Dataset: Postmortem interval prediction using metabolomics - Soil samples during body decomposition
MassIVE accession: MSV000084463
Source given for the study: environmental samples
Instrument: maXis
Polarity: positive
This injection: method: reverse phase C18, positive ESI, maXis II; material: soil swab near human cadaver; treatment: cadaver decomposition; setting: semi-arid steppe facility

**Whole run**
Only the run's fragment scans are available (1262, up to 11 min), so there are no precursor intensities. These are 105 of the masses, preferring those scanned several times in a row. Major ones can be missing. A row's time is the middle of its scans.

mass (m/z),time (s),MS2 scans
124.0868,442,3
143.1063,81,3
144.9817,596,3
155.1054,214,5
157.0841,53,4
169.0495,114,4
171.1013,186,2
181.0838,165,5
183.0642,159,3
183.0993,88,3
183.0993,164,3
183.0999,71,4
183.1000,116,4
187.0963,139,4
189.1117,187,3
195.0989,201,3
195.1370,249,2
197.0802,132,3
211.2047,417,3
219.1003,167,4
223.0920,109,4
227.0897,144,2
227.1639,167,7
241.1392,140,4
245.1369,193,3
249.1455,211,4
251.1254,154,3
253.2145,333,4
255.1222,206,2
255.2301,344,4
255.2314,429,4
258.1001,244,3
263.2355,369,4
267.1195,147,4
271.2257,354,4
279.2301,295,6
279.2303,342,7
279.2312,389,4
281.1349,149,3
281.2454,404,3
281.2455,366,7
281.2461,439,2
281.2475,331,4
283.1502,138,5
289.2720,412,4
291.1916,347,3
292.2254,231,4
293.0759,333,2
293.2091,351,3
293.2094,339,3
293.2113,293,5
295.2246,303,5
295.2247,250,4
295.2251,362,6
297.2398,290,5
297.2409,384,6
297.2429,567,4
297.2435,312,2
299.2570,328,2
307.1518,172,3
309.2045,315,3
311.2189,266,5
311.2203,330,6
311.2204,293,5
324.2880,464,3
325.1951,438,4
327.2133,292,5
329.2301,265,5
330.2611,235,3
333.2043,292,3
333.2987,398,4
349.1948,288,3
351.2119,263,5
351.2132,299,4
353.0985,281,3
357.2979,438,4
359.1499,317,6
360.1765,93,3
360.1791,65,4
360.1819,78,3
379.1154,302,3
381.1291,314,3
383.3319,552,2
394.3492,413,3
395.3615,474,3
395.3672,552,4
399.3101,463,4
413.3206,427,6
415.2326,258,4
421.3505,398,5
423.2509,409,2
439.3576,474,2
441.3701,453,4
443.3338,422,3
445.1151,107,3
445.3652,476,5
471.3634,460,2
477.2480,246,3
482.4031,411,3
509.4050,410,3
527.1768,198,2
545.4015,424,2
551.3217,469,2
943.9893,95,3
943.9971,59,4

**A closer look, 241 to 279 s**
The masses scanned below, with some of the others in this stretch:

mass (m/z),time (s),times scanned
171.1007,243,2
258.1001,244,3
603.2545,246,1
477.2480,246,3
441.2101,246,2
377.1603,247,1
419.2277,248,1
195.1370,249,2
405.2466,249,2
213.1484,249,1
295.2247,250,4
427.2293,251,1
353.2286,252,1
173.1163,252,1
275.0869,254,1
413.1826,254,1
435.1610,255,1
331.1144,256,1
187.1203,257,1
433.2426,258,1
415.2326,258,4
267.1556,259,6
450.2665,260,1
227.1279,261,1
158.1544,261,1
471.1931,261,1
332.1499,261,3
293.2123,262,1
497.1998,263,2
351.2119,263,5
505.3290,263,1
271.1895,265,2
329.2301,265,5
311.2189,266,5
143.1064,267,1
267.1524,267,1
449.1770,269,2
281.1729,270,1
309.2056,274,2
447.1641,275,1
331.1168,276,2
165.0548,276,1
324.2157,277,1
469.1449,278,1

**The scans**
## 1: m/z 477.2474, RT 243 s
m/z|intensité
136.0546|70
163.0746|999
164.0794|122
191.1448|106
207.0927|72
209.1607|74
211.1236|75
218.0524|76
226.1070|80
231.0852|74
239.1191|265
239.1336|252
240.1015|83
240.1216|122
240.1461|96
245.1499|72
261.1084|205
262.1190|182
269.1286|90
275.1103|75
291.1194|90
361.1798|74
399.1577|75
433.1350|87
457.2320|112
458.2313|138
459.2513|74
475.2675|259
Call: Ion C26H37O8+, likely [2M+H]+ of C13H18O4; structure open. This ion alone may not settle the call.
Fragment ions:
- 163.0746 C10H11O2+
- 191.1448 C13H19O+
- 231.0852 C10H15O6+
- 275.1103 C12H19O7+
- 291.1194 C16H19O5+ (C10H18O3 lost)
- 361.1798 C24H25O3+

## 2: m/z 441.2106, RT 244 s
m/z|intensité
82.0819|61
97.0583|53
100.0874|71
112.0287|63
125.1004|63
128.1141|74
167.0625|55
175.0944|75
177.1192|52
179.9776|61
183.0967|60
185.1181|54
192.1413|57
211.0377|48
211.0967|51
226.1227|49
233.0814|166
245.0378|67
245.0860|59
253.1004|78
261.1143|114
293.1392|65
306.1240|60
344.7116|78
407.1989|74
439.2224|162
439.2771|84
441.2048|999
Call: Best ion formula, uncertain: C20H34NaO9+. This ion alone may not settle the call.

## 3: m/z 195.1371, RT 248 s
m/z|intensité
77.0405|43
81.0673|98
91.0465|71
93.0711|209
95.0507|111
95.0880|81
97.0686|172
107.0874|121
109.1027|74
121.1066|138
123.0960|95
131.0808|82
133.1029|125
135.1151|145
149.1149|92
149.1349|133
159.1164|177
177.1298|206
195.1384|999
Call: Composition C12H19O2+; not identified further.

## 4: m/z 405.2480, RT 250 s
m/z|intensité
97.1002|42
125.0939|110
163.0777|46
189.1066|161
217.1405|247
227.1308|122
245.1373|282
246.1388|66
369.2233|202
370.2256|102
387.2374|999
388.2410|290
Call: Best ion formula, uncertain: C20H37O8+.
Fragment ions:
- 97.1002 C7H13+
- 245.1373 C12H21O5+ (C8H16O3 lost)
- 369.2233 C20H33O6+ (2 H2O lost)
- 387.2374 C20H35O7+ (H2O lost)

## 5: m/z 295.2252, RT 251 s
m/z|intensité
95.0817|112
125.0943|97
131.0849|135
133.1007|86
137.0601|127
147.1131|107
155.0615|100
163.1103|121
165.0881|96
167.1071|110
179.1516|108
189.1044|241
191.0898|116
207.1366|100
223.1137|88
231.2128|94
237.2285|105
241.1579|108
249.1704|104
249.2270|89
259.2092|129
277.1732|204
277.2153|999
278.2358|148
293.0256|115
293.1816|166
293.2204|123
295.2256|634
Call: Composition C18H31O3+; not identified further.

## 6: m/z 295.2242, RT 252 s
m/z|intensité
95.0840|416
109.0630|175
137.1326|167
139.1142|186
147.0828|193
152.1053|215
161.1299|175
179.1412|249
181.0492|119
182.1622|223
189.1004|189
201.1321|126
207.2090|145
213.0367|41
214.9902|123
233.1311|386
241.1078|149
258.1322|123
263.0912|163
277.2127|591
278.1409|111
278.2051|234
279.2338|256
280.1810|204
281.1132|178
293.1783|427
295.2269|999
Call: Best ion formula, uncertain: C18H31O3+. This scan alone may not settle the call.

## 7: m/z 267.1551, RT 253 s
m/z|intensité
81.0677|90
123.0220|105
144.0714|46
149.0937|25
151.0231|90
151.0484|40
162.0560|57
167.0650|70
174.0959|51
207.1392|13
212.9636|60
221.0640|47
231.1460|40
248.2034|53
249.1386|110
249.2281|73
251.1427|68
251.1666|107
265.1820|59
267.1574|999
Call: Best ion formula, uncertain: C15H23O4+. This scan alone may not settle the call.

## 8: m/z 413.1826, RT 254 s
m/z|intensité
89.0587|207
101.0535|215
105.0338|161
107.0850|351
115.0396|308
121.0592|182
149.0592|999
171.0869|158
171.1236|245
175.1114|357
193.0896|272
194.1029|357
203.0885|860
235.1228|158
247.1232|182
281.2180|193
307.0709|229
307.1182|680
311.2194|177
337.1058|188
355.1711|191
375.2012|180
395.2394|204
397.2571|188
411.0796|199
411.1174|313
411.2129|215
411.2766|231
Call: Fragments with one fitting formula: 89.0587 C4H9O2+. Possible markers: 89.0587 (polyethylene glycol unit). Formula: undetermined. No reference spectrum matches.

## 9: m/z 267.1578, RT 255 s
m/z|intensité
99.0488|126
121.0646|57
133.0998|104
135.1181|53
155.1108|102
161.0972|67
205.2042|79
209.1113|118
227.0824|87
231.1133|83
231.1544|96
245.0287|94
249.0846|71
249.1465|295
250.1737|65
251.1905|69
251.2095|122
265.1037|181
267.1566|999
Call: Best ion formula, uncertain: C15H23O4+. This scan alone may not settle the call.

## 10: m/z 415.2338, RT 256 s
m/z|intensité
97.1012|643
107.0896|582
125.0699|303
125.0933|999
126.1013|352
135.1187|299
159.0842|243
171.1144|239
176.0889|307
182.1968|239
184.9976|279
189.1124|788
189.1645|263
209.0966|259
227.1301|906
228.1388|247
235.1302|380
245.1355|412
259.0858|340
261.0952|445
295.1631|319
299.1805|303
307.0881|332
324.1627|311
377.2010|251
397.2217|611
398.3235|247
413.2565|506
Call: Best ion formula, uncertain: C21H35O8+. This ion alone may not settle the call.

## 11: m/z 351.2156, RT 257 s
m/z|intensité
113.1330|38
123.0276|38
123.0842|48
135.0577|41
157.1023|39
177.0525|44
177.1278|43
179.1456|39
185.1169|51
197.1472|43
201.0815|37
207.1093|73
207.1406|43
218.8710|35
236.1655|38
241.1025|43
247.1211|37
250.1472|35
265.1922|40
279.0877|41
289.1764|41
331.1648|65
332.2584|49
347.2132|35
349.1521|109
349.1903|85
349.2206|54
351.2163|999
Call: Best ion formula, uncertain: C18H32NaO5+. This ion alone may not settle the call.

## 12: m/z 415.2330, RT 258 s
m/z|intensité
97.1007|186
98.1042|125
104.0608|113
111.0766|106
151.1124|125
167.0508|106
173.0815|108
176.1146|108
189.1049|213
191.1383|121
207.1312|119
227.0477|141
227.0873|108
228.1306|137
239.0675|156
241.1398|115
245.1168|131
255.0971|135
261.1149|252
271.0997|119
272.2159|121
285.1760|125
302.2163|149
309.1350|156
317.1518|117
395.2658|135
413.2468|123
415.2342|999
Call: Best ion formula, uncertain: C21H35O8+. This ion alone may not settle the call. Some main peaks are unassigned, so the spectrum may be mixed.

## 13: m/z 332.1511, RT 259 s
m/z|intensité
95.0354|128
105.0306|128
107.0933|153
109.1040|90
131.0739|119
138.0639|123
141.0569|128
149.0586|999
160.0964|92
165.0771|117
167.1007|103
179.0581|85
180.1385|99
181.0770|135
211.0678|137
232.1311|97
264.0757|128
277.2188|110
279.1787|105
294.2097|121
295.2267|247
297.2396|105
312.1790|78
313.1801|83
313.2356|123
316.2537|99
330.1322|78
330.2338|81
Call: Composition C18H22NO5+; not identified further. This scan alone may not settle the call.
Fragment ions:
- 95.0354 C2H7O4+
- 149.0586 C9H9O2+ (C9H13NO3 lost)
- 160.0964 C7H14NO3+ (C11H8O2 lost)
- 165.0771 C6H13O5+ (C12H9N lost)
- 180.1385 C11H18NO+ (C7H4O4 lost)
- 232.1311 C14H18NO2+ (C4H4O3 lost)

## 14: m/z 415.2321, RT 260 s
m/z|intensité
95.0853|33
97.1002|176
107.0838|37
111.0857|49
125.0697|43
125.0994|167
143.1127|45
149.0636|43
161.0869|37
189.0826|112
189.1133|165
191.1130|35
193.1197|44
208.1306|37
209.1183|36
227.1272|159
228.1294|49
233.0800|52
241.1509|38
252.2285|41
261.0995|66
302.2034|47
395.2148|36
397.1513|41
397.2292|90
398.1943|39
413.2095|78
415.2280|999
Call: Best ion formula, uncertain: C21H35O8+. This ion alone may not settle the call.

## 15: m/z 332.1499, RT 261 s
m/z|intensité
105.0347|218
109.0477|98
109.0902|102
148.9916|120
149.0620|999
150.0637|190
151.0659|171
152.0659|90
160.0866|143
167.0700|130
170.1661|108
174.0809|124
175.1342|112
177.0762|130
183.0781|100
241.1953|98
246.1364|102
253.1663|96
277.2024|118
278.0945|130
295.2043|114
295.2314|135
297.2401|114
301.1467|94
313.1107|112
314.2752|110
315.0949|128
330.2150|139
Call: Best ion formula, uncertain: C18H22NO5+. This scan alone may not settle the call. Some main peaks are unassigned, so the spectrum may be mixed.

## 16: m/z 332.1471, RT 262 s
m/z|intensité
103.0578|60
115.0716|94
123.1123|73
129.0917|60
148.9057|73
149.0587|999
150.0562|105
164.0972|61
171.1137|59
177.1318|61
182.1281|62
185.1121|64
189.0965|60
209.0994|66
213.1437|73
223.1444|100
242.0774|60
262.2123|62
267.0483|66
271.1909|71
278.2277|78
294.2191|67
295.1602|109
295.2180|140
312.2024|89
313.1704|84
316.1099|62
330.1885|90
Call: Ion C18H22NO5+, likely [M+NH4]+ of C18H18O5; structure open. This scan alone may not settle the call.
Possible structures for C18H18O5 [M+NH4]+ (probability):
- Diethylene glycol dibenzoate, O=C(OCCOCCOC(=O)c1ccccc1)c1ccccc1: 0.32
- none of these: 0.68
Fragment ions:
- 129.0917 C7H13O2+
- 149.0587 C9H9O2+ (C9H13NO3 lost)
- 150.0562 C8H8NO2+ (C10H14O3 lost)

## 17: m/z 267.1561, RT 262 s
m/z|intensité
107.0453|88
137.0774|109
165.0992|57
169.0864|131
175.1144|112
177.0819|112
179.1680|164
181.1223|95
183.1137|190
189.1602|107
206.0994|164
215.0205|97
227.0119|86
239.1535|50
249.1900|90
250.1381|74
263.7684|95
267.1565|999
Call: Best ion formula, uncertain: C15H23O4+. This scan alone may not settle the call.

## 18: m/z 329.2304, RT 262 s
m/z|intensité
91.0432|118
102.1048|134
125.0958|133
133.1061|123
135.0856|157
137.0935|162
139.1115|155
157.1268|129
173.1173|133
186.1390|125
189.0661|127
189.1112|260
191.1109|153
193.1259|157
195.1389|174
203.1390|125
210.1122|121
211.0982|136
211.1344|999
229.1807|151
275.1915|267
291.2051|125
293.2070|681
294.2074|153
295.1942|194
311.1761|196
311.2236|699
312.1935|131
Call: Best ion formula, uncertain: C18H33O5+.

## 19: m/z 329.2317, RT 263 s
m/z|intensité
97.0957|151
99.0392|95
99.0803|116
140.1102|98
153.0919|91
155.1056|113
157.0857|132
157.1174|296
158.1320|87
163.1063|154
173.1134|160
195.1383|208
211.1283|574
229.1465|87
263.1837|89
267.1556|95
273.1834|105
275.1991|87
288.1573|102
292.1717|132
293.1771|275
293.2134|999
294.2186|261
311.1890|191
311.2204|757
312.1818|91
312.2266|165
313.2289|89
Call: Best ion formula, uncertain: C18H33O5+.

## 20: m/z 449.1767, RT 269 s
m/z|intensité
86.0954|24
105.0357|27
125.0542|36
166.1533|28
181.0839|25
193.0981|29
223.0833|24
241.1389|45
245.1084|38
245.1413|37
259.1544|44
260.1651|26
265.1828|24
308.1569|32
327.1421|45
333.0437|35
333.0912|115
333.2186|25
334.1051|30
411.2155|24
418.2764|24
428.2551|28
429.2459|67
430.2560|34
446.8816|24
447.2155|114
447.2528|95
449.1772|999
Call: Mass differences fit C2H8NO4P to 308.1569. Fragments with one fitting formula: 86.0954 C5H12N+. Possible markers: 86.0954 (leucine or isoleucine immonium). Formula: undetermined. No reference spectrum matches.

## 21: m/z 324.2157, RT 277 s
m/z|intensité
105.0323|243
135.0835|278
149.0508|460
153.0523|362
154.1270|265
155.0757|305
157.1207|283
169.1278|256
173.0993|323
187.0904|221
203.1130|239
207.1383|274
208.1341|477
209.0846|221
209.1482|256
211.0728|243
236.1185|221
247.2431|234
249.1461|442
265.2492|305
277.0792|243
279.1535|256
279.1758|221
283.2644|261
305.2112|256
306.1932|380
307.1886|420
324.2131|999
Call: Best ion formula, uncertain: C18H30NO4+.

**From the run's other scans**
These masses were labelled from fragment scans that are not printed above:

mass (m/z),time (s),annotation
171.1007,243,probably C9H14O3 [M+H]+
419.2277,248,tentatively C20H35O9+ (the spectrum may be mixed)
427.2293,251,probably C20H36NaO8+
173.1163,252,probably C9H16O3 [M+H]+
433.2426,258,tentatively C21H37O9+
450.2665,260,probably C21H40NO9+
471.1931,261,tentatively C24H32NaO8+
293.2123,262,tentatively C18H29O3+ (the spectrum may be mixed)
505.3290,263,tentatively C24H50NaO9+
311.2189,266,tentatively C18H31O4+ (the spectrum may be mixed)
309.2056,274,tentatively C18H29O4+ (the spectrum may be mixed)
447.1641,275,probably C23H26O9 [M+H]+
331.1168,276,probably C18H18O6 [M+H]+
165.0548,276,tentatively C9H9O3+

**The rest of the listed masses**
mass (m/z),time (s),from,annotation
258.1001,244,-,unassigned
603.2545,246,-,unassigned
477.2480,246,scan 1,probably C13H18O4 [2M+H]+
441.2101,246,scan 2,tentatively C20H34NaO9+
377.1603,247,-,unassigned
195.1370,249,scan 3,probably C12H19O2+
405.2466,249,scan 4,tentatively C20H37O8+
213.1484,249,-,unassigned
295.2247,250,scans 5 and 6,probably C18H31O3+
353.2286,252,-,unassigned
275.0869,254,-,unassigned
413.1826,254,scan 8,unassigned
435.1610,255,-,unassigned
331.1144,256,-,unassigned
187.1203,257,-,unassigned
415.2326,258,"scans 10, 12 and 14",tentatively C21H35O8+
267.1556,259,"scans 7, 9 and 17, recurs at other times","tentatively C15H23O4+ (perhaps background, or a peak's tail)"
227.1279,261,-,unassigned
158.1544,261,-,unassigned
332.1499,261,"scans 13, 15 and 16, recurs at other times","probably C18H18O5 [M+NH4]+ (perhaps background, or a peak's tail)"
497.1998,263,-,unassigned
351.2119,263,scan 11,tentatively C18H32NaO5+
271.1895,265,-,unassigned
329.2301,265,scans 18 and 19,tentatively C18H33O5+
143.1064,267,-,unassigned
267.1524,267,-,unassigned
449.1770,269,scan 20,unassigned
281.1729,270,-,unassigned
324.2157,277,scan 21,tentatively C18H30NO4+
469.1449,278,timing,probably [M+Na]+ of the molecule that gives 447.1641 (C23H26O9)

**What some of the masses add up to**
- At 275 s, 2 masses probably come from one molecule, C23H26O9: 447.1641 [M+H]+ and 469.1449 [M+Na]+.